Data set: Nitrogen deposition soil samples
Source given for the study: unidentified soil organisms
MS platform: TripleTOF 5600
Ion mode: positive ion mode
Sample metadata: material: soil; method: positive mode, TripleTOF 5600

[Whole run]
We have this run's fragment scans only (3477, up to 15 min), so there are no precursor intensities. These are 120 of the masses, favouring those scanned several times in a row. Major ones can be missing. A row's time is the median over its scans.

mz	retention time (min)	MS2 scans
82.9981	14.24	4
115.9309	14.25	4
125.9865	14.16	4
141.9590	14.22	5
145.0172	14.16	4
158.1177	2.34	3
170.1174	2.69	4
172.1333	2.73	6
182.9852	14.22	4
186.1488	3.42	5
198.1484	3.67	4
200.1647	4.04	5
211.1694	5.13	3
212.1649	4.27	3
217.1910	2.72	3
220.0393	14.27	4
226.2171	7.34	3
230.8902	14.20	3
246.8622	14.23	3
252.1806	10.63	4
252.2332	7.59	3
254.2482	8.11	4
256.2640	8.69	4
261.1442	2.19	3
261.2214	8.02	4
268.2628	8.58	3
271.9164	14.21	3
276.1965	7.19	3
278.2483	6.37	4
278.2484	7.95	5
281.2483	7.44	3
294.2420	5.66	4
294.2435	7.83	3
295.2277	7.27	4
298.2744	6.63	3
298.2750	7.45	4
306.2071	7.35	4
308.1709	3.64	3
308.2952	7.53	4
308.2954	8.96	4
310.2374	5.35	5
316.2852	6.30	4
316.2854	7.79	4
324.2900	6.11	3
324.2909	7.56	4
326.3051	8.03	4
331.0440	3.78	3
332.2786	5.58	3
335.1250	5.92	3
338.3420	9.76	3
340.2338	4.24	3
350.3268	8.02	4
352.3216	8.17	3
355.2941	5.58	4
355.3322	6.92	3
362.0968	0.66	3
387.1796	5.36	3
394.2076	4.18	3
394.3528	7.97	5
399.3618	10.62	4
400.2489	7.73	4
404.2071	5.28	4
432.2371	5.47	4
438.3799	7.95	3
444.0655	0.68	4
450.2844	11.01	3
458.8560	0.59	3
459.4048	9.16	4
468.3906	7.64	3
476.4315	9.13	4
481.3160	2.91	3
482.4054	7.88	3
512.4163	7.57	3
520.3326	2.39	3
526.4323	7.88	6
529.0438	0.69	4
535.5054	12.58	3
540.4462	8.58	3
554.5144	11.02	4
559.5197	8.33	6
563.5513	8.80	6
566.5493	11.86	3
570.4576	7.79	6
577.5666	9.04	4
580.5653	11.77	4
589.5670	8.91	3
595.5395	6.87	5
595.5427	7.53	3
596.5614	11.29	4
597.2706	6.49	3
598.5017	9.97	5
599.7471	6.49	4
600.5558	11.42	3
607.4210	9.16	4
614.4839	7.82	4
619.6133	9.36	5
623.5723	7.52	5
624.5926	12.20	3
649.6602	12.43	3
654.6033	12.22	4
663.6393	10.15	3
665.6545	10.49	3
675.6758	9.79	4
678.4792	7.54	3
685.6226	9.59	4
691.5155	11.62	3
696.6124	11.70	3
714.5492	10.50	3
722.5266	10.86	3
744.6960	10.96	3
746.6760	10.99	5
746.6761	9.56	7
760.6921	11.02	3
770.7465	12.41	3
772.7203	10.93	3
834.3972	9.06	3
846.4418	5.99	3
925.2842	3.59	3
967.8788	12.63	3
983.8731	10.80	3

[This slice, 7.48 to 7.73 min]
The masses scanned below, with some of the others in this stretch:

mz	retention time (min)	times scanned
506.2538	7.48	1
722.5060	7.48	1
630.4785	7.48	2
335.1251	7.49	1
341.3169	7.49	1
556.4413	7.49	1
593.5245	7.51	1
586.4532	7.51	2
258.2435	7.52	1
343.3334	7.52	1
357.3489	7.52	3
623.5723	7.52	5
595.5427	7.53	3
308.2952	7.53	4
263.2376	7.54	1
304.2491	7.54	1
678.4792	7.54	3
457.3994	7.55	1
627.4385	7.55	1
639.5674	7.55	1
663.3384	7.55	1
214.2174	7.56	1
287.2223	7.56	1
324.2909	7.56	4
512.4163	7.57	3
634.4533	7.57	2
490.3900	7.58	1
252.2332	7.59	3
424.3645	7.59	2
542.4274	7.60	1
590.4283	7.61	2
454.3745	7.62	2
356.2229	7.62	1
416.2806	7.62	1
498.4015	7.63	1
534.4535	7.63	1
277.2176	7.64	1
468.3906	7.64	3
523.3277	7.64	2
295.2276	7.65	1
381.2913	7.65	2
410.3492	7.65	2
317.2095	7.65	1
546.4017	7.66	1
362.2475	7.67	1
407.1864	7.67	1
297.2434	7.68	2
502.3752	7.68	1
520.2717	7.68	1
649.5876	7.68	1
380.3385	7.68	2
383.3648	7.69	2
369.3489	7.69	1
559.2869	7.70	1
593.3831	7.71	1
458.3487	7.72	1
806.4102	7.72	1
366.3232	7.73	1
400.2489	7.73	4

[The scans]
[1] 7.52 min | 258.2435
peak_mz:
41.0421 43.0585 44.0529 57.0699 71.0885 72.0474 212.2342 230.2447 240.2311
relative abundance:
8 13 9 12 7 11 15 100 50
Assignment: Composition C15H32NO2+; not identified further. This scan alone may not settle the call.

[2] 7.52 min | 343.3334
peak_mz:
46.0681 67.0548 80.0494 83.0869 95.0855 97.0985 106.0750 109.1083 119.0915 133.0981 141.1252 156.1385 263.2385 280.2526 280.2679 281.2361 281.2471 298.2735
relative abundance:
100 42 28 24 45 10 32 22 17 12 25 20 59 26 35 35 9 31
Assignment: Precursor loses C2H7N to 298.2735. Small ions: 83.0869 C6H11+, 67.0548 C5H7+. No confident formula. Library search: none.

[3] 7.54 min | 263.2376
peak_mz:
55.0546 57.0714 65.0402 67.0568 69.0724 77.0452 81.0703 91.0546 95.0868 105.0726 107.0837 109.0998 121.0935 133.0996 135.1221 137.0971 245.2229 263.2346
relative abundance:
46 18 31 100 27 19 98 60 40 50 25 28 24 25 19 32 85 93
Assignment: Composition C18H31O+; not identified further. This ion alone may not settle the call.

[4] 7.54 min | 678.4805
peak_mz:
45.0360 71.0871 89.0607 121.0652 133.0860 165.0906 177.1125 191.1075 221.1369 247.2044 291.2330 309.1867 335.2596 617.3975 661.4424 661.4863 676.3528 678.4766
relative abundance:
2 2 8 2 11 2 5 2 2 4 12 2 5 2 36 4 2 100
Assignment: Ion C35H68NO11+, likely [M+NH4]+ of C35H64O11; structure open.
Fragment ions:
678.4766: precursor
335.2596: C21H35O3+
309.1867: C21H25O2+
291.2330: C19H31O2+
247.2044: C17H27O+
221.1369: C10H21O5+
191.1075: C12H15O2+
177.1125: C8H17O4+
165.0906: C10H13O2+
133.0860: C6H13O3+
121.0652: C8H9O+
89.0607: C4H9O2+
71.0871: C5H11+
Candidates for C35H64O11 [M+NH4]+, with the chance of each:
CCCCCCCCCc1ccc(OCCOCCOCCOCCOCCOCCOCCOCCOCCOCCO)cc1 (49%)
CCCCCCCCCc1ccccc1OCCOCCOCCOCCOCCOCCOCCOCCOCCOCCO (9%)
CCC(C)CCC(CC)c1ccc(OCCOCCOCCOCCOCCOCCOCCOCCOCCOCCO)cc1 (4%)
CC(C)C(C)CC(C)(C)c1ccc(OCCOCCOCCOCCOCCOCCOCCOCCOCCOCCO)cc1 (4%)
something else (34%)

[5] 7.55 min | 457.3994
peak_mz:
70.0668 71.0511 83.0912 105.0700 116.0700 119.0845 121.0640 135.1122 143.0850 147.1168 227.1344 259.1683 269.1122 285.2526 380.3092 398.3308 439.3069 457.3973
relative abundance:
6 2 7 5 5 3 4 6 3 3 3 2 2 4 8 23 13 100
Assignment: Small ions: 135.1122 C5H15N2O2+, 116.0700 C5H10NO2+, 105.0700 C8H9+. No confident formula. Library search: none.

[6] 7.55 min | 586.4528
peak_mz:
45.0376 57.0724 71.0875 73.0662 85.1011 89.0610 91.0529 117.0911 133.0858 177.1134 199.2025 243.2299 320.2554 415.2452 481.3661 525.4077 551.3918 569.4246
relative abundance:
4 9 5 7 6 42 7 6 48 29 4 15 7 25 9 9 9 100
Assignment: Precursor loses NH3 to 569.4246. Small ions: 89.0610 C4H9O2+, 85.1011 C6H13+, 73.0662 C4H9O+. Often a marker: 89.0610 (polyethylene glycol unit); isomers are possible. No confident formula. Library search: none. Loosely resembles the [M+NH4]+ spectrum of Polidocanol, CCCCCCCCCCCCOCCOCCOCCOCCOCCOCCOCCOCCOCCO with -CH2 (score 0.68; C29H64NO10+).

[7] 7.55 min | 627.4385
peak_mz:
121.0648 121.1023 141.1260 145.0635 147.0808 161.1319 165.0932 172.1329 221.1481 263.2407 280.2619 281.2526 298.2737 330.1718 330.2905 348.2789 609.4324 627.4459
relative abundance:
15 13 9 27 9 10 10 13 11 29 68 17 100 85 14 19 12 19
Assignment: Precursor loses H2O to 609.4324. Small ions: 121.1023 C9H13+. No confident formula. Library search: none.

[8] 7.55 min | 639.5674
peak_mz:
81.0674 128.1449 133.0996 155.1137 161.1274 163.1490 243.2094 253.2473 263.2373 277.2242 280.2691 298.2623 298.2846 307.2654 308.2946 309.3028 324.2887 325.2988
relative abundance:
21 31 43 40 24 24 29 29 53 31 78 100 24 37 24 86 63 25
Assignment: Small ions: 163.1490 C12H19+, 128.1449 C8H18N+. No confident formula. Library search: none.

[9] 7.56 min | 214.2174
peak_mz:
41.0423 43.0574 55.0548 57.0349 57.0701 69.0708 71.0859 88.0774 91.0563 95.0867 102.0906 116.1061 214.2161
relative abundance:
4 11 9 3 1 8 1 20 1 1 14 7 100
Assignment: [M+H]+ of C13H27NO; a weak lead is Tridecanamide, CCCCCCCCCCCCC(N)=O or something close to it. Class: Fatty Acyls.
Fragment ions:
214.2161: precursor
116.1061: C6H14NO+
102.0906: C5H12NO+
95.0867: C7H11+
88.0774: C4H10NO+
71.0859: C5H11+
69.0708: C5H9+
57.0701: C4H9+
57.0349: C3H5O+
55.0548: C4H7+

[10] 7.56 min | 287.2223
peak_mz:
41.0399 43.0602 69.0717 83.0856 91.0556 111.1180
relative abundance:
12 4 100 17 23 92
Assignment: [M+H]+ of C16H30O4, probably 2,2,4-Trimethyl-1,3-pentadienol diisobutyrate, CC(C)C(=O)OCC(C)(C)C(OC(=O)C(C)C)C(C)C.
Fragment ions:
111.1180: C8H15+
91.0556: C7H7+
83.0856: C6H11+
41.0399: C3H5+
Candidates for C16H30O4 [M+H]+, with the chance of each:
2,2,4-Trimethyl-1,3-pentadienol diisobutyrate, CC(C)C(=O)OCC(C)(C)C(OC(=O)C(C)C)C(C)C (90%)
something else (10%)

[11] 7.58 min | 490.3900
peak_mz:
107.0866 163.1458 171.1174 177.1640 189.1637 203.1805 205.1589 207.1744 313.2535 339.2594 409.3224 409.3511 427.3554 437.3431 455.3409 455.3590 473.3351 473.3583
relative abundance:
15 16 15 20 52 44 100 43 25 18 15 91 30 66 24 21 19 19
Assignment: Ion C30H52NO4+, likely [M+NH4]+ of C30H48O4; structure open. This scan alone may not settle the call.
Fragment ions:
437.3431: C30H45O2+
427.3554: C29H47O2+
409.3511: C29H45O+
313.2535: C22H33O+
207.1744: C14H23O+
205.1589: C14H21O+
203.1805: C15H23+
189.1637: C14H21+
177.1640: C13H21+
171.1174: C13H15+
107.0866: C8H11+
Candidates for C30H48O4 [M+NH4]+, with the chance of each:
Maslinic acid, CC1(C)CCC2(C(=O)O)CCC3(C)C(=CCC4C5(C)CC(O)C(O)C(C)(C)C5CCC43C)C2C1 (27%)
Corosolic acid, CC1CCC2(C(=O)O)CCC3(C)C(=CCC4C5(C)CC(O)C(O)C(C)(C)C5CCC43C)C2C1C (13%)
CC(C)C1CCC2(C(=O)O)CCC3(C)C(=CCC4C5(C)CC(O)C(O)C(C)(C)C5CCC43C)C12 (5%)
something else (55%)

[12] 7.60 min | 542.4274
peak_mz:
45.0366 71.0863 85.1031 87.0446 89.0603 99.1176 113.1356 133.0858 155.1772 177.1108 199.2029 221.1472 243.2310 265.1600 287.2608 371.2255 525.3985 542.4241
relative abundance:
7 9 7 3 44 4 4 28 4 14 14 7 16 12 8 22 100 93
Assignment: Ion C27H60NO9+, likely [M+NH4]+ of C27H56O9; structure open. Class: Organooxygen compounds. This scan alone may not settle the call.
Fragment ions:
542.4241: precursor
525.3985: C27H57O9+
371.2255: C16H35O9+
243.2310: C15H31O2+
177.1108: C8H17O4+
133.0858: C6H13O3+
89.0603: C4H9O2+
71.0863: C5H11+
Candidates for C27H56O9 [M+NH4]+, with the chance of each:
CCCCCCCCCCCOCCOCCOCCOCCOCCOCCOCCOCCO (40%)
something else (60%)

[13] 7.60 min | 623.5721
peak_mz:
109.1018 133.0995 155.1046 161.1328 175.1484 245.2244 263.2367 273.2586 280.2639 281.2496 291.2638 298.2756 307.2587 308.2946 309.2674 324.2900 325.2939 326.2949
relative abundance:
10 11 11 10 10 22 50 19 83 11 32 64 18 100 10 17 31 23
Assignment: Small ions: 161.1328 C12H17+, 109.1018 C8H13+. No confident formula. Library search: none.

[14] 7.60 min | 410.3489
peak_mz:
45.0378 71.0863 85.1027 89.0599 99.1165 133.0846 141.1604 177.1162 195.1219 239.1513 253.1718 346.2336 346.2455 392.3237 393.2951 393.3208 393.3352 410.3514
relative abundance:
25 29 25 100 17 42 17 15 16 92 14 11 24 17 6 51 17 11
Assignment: [M+NH4]+ of C21H44O6; a weak lead is 2-[2-[2-[2-(2-undecoxyethoxy)ethoxy]ethoxy]ethoxy]ethanol, CCCCCCCCCCCOCCOCCOCCOCCOCCO or something close to it. Class: Organooxygen compounds.
Fragment ions:
410.3514: precursor
393.3208: C21H45O6+
239.1513: C10H23O6+
195.1219: C8H19O5+
99.1165: C7H15+
85.1027: C6H13+
71.0863: C5H11+

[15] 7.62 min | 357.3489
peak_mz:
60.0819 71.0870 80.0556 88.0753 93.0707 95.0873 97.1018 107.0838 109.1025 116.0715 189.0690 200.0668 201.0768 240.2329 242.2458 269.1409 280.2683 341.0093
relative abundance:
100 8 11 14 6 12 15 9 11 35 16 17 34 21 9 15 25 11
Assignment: Best ion formula, uncertain: C21H45N2O2+. This scan alone may not settle the call.
Fragment ions:
242.2458: C15H32NO+
240.2329: C15H30NO+
116.0715: C5H10NO2+
109.1025: C8H13+
97.1018: C7H13+
93.0707: C7H9+
88.0753: C4H10NO+
71.0870: C5H11+
60.0819: C3H10N+

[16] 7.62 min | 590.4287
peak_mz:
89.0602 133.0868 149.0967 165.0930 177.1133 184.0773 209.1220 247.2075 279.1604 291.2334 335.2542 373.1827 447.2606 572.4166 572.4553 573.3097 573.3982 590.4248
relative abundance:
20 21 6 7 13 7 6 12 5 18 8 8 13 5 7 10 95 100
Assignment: [M+NH4]+ of C31H56O9; a weak lead is CCCCCCCCCc1ccc(OCCOCCOCCOCCOCCOCCOCCOCCO)cc1 or something close to it.
Fragment ions:
590.4248: precursor
573.3982: C31H57O9+
572.4166: C31H58NO8+
447.2606: C22H39O9+
291.2334: C19H31O2+
279.1604: C16H23O4+
247.2075: C17H27O+
184.0773: C12H10NO+
149.0967: C10H13O+
Candidates for C31H56O9 [M+NH4]+, with the chance of each:
CCCCCCCCCc1ccc(OCCOCCOCCOCCOCCOCCOCCOCCO)cc1 (43%)
CCCCCCC(C)(C)c1ccc(OCCOCCOCCOCCOCCOCCOCCOCCO)cc1 (11%)
CCCCC(CCCC)c1ccc(OCCOCCOCCOCCOCCOCCOCCOCCO)cc1 (4%)
CCC(C)CCC(CC)c1ccc(OCCOCCOCCOCCOCCOCCOCCOCCO)cc1 (4%)
something else (38%)

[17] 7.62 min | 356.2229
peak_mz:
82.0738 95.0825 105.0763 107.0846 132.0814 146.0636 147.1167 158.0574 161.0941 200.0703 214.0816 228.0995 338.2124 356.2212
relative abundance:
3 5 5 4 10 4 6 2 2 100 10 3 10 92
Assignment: Best ion formula, uncertain: C22H30NO3+.
Fragment ions:
356.2212: precursor
338.2124: C22H28NO2+
200.0703: C12H10NO2+
147.1167: C11H15+
132.0814: C9H10N+

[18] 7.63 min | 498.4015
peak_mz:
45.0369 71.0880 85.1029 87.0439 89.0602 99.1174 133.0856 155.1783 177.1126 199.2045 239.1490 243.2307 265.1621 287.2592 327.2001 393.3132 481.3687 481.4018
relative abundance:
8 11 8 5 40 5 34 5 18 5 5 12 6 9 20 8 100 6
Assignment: Small ions: 155.1783 C11H23+, 99.1174 C7H15+, 89.0602 C4H9O2+, 87.0439 C4H7O2+. Often a marker: 89.0602 (polyethylene glycol unit); isomers are possible. No confident formula. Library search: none.

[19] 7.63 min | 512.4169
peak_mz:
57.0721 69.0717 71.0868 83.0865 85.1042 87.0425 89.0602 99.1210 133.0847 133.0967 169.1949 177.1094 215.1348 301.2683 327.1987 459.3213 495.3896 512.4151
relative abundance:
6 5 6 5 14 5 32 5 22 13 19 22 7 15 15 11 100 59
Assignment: [M+NH4]+ of C26H54O8; a weak lead is Dodecylheptaglycol, CCCCCCCCCCCCOCCOCCOCCOCCOCCOCCOCCO or something close to it. Class: Organooxygen compounds. This scan alone may not settle the call.
Fragment ions:
512.4151: precursor
495.3896: C26H55O8+
327.1987: C14H31O8+
169.1949: C12H25+
133.0847: C6H13O3+
89.0602: C4H9O2+
83.0865: C6H11+
71.0868: C5H11+

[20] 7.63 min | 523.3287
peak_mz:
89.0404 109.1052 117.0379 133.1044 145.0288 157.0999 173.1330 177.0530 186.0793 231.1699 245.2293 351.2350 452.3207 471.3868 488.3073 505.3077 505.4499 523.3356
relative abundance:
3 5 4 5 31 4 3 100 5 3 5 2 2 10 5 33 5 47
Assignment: Composition C29H47O8+; not identified further. This scan alone may not settle the call.

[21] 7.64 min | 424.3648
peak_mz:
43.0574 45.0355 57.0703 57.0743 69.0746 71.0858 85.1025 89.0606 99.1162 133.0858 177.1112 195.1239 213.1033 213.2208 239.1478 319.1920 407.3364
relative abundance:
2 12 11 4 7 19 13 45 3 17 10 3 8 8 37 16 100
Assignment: [M+NH4]+ of C22H46O6; probably Laureth-5, CCCCCCCCCCCCOCCOCCOCCOCCOCCO or a near isomer. Class: Organooxygen compounds.
Fragment ions:
407.3364: C22H47O6+
239.1478: C10H23O6+
213.2208: C14H29O+
85.1025: C6H13+
71.0858: C5H11+
57.0703: C4H9+

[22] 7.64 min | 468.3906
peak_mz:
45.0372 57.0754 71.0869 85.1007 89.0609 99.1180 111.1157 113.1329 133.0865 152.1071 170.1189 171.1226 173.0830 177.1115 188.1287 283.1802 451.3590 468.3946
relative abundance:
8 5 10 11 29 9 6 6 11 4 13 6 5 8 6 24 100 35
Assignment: Composition C24H54NO7+; not identified further.

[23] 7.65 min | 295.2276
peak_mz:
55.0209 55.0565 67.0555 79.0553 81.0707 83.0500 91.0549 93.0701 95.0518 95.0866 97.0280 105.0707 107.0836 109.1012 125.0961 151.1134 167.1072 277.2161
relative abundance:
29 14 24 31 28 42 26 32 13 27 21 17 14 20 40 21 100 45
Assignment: Ion C18H31O3+, likely [M+H]+ of C18H30O3; structure open.
Fragment ions:
277.2161: C18H29O2+
167.1072: C10H15O2+
151.1134: C10H15O+
125.0961: C8H13O+
109.1012: C8H13+
105.0707: C8H9+
97.0280: C5H5O2+
95.0866: C7H11+
93.0701: C7H9+
91.0549: C7H7+
83.0500: C5H7O+
81.0707: C6H9+
79.0553: C6H7+
67.0555: C5H7+

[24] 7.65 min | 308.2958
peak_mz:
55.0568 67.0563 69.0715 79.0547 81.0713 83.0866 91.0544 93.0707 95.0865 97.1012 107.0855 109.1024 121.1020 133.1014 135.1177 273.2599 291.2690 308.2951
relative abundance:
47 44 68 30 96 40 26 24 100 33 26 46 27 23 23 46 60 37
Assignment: Ion C20H38NO+, likely [M+H]+ of C20H37NO; structure open.
Fragment ions:
308.2951: precursor
291.2690: C20H35O+
273.2599: C20H33+
135.1177: C10H15+
133.1014: C10H13+
121.1020: C9H13+
109.1024: C8H13+
107.0855: C8H11+
97.1012: C7H13+
95.0865: C7H11+
93.0707: C7H9+
91.0544: C7H7+
83.0866: C6H11+
81.0713: C6H9+
79.0547: C6H7+
69.0715: C5H9+

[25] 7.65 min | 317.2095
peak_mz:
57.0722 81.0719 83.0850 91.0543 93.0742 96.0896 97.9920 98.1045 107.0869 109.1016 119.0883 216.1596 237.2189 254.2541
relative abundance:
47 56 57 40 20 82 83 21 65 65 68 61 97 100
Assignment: Appears at about the same time as scan 23, and together they fit one molecule, C18H30O3, as [M+H]+ there and [M+Na]+ here. Going by this scan only: Small ions: 109.1016 C8H13+, 107.0869 C8H11+, 83.0850 C6H11+. No confident formula. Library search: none.

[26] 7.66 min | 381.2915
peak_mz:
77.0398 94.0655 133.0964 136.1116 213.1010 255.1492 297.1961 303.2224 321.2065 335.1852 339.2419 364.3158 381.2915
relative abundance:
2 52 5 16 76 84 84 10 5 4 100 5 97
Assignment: [M+H]+ of C25H36N2O; a weak lead is 1,3-bis[2,6-di(propan-2-yl)phenyl]urea, CC(C)c1cccc(C(C)C)c1NC(=O)Nc1c(C(C)C)cccc1C(C)C or something close to it. Class: Benzene and substituted derivatives.
Fragment ions:
381.2915: precursor
339.2419: C22H31N2O+
297.1961: C19H25N2O+
255.1492: C16H19N2O+
213.1010: C13H13N2O+
136.1116: C9H14N+
94.0655: C6H8N+
Candidates for C25H36N2O [M+H]+, with the chance of each:
1,3-bis[2,6-di(propan-2-yl)phenyl]urea, CC(C)c1cccc(C(C)C)c1NC(=O)Nc1c(C(C)C)cccc1C(C)C (37%)
something else (63%)

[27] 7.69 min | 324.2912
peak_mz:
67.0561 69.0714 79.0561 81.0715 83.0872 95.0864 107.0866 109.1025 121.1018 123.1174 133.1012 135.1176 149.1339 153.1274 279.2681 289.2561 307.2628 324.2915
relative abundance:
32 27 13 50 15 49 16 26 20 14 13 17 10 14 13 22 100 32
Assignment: Ion C20H38NO2+, likely [M+NH4]+ of C20H34O2; structure open.
Fragment ions:
324.2915: precursor
307.2628: C20H35O2+
279.2681: C19H35O+
153.1274: C10H17O+
149.1339: C11H17+
135.1176: C10H15+
133.1012: C10H13+
123.1174: C9H15+
121.1018: C9H13+
109.1025: C8H13+
107.0866: C8H11+
95.0864: C7H11+
83.0872: C6H11+
81.0715: C6H9+
69.0714: C5H9+

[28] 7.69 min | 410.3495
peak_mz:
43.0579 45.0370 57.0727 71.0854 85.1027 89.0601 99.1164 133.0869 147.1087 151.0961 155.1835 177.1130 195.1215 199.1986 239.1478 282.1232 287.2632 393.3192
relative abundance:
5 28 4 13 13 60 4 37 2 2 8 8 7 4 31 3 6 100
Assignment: [M+NH4]+ of C21H44O6; a weak lead is 2-[2-[2-[2-(2-undecoxyethoxy)ethoxy]ethoxy]ethoxy]ethanol, CCCCCCCCCCCOCCOCCOCCOCCOCCO or something close to it. Class: Organooxygen compounds.
Fragment ions:
393.3192: C21H45O6+
239.1478: C10H23O6+
195.1215: C8H19O5+
99.1164: C7H15+
85.1027: C6H13+
71.0854: C5H11+
Candidates for C21H44O6 [M+NH4]+, with the chance of each:
2-[2-[2-[2-(2-undecoxyethoxy)ethoxy]ethoxy]ethoxy]ethanol, CCCCCCCCCCCOCCOCCOCCOCCOCCO (38%)
CCCCCCCC(C)CCOCCOCCOCCOCCOCCO (6%)
CCCCCCC(C)CCCOCCOCCOCCOCCOCCO (5%)
CCC(C)CCCCCCCOCCOCCOCCOCCOCCO (5%)
CCCCCCCCC(C)COCCOCCOCCOCCOCCO (4%)
something else (42%)

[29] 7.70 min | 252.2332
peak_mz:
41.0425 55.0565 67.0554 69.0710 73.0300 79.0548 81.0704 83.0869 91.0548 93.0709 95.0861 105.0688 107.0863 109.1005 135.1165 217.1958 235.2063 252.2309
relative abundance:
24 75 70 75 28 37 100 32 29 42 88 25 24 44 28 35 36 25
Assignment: Tentatively the lipid FA 16:2 amide (C16H29NO, [M+H]+).
Fragment ions:
252.2309: precursor
235.2063: C16H27O+
217.1958: C16H25+
135.1165: C10H15+
109.1005: C8H13+
107.0863: C8H11+
105.0688: C8H9+
95.0861: C7H11+
93.0709: C7H9+
91.0548: C7H7+
83.0869: C6H11+
81.0704: C6H9+
79.0548: C6H7+
69.0710: C5H9+
67.0554: C5H7+

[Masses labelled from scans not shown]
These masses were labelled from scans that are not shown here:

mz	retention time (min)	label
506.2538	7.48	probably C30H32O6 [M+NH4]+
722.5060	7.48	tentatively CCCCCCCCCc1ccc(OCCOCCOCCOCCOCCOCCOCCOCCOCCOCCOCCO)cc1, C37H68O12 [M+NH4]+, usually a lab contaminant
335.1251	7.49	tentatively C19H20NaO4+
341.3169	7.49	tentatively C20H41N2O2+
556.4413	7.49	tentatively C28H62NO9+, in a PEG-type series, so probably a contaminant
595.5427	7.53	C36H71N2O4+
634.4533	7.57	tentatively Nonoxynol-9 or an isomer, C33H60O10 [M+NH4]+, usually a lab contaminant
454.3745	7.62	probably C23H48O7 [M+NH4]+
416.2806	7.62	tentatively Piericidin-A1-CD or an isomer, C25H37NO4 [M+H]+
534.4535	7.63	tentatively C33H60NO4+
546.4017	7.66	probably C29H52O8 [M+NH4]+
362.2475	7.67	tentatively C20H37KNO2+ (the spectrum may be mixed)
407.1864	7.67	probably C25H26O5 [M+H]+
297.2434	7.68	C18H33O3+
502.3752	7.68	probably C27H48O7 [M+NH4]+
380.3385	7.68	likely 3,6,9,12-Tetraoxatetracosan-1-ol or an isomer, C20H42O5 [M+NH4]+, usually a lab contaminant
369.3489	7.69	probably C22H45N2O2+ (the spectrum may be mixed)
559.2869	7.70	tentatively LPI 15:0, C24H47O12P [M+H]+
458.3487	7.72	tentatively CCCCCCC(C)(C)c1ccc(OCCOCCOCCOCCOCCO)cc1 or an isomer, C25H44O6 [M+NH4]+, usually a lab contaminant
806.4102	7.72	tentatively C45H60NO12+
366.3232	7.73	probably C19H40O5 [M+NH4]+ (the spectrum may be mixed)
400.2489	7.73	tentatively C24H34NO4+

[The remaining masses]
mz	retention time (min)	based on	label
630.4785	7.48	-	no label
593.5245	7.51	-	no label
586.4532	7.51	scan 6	no label
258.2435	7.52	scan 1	probably C15H32NO2+
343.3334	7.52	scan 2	no label
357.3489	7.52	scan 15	tentatively C21H45N2O2+
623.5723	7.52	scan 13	no label
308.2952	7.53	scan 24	probably C20H37NO [M+H]+
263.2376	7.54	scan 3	probably C18H31O+
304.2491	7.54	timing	probably [M+NH4]+ of the molecule that gives 287.2223 (C16H30O4), usually a lab contaminant
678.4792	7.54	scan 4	probably C35H64O11 [M+NH4]+
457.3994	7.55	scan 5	no label
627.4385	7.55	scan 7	no label
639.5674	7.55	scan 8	no label
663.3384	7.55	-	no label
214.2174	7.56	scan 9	tentatively Tridecanamide or an isomer, C13H27NO [M+H]+
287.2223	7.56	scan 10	likely 2,2,4-Trimethyl-1,3-pentadienol diisobutyrate, C16H30O4 [M+H]+, usually a lab contaminant
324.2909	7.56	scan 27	probably C20H34O2 [M+NH4]+
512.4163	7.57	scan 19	tentatively Dodecylheptaglycol or an isomer, C26H54O8 [M+NH4]+, usually a lab contaminant
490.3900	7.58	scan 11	probably C30H48O4 [M+NH4]+
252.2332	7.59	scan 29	tentatively FA 16:2 amide, C16H29NO [M+H]+
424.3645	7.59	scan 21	likely Laureth-5 or an isomer, C22H46O6 [M+NH4]+, usually a lab contaminant
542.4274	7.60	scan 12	probably C27H56O9 [M+NH4]+
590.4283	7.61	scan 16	tentatively CCCCCCCCCc1ccc(OCCOCCOCCOCCOCCOCCOCCOCCO)cc1 or an isomer, C31H56O9 [M+NH4]+, usually a lab contaminant
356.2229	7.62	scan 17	tentatively C22H30NO3+
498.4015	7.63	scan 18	no label
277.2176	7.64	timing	probably [M+H-H2O]+ of the molecule that gives 295.2276 (C18H30O3)
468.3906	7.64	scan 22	probably C24H54NO7+, in a PEG-type series, so probably a contaminant
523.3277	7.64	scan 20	probably C29H47O8+
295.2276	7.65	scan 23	probably C18H30O3 [M+H]+
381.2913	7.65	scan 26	tentatively 1,3-bis[2,6-di(propan-2-yl)phenyl]urea or an isomer, C25H36N2O [M+H]+, usually a lab contaminant
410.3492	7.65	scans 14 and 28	tentatively 2-[2-[2-[2-(2-undecoxyethoxy)ethoxy]ethoxy]ethoxy]ethanol or an isomer, C21H44O6 [M+NH4]+, usually a lab contaminant
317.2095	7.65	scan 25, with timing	probably [M+Na]+ of the molecule that gives 295.2276 (C18H30O3)
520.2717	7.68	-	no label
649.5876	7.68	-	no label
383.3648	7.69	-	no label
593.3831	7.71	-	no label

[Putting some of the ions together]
- At 7.56 min, 2 masses probably come from one molecule, likely 2,2,4-Trimethyl-1,3-pentadienol diisobutyrate (C16H30O4), usually a lab contaminant: 287.2223 [M+H]+ and 304.2491 [M+NH4]+.
- At 7.65 min, 3 masses probably come from one molecule, C18H30O3: 295.2276 [M+H]+, 317.2095 [M+Na]+ and 277.2176 [M+H-H2O]+.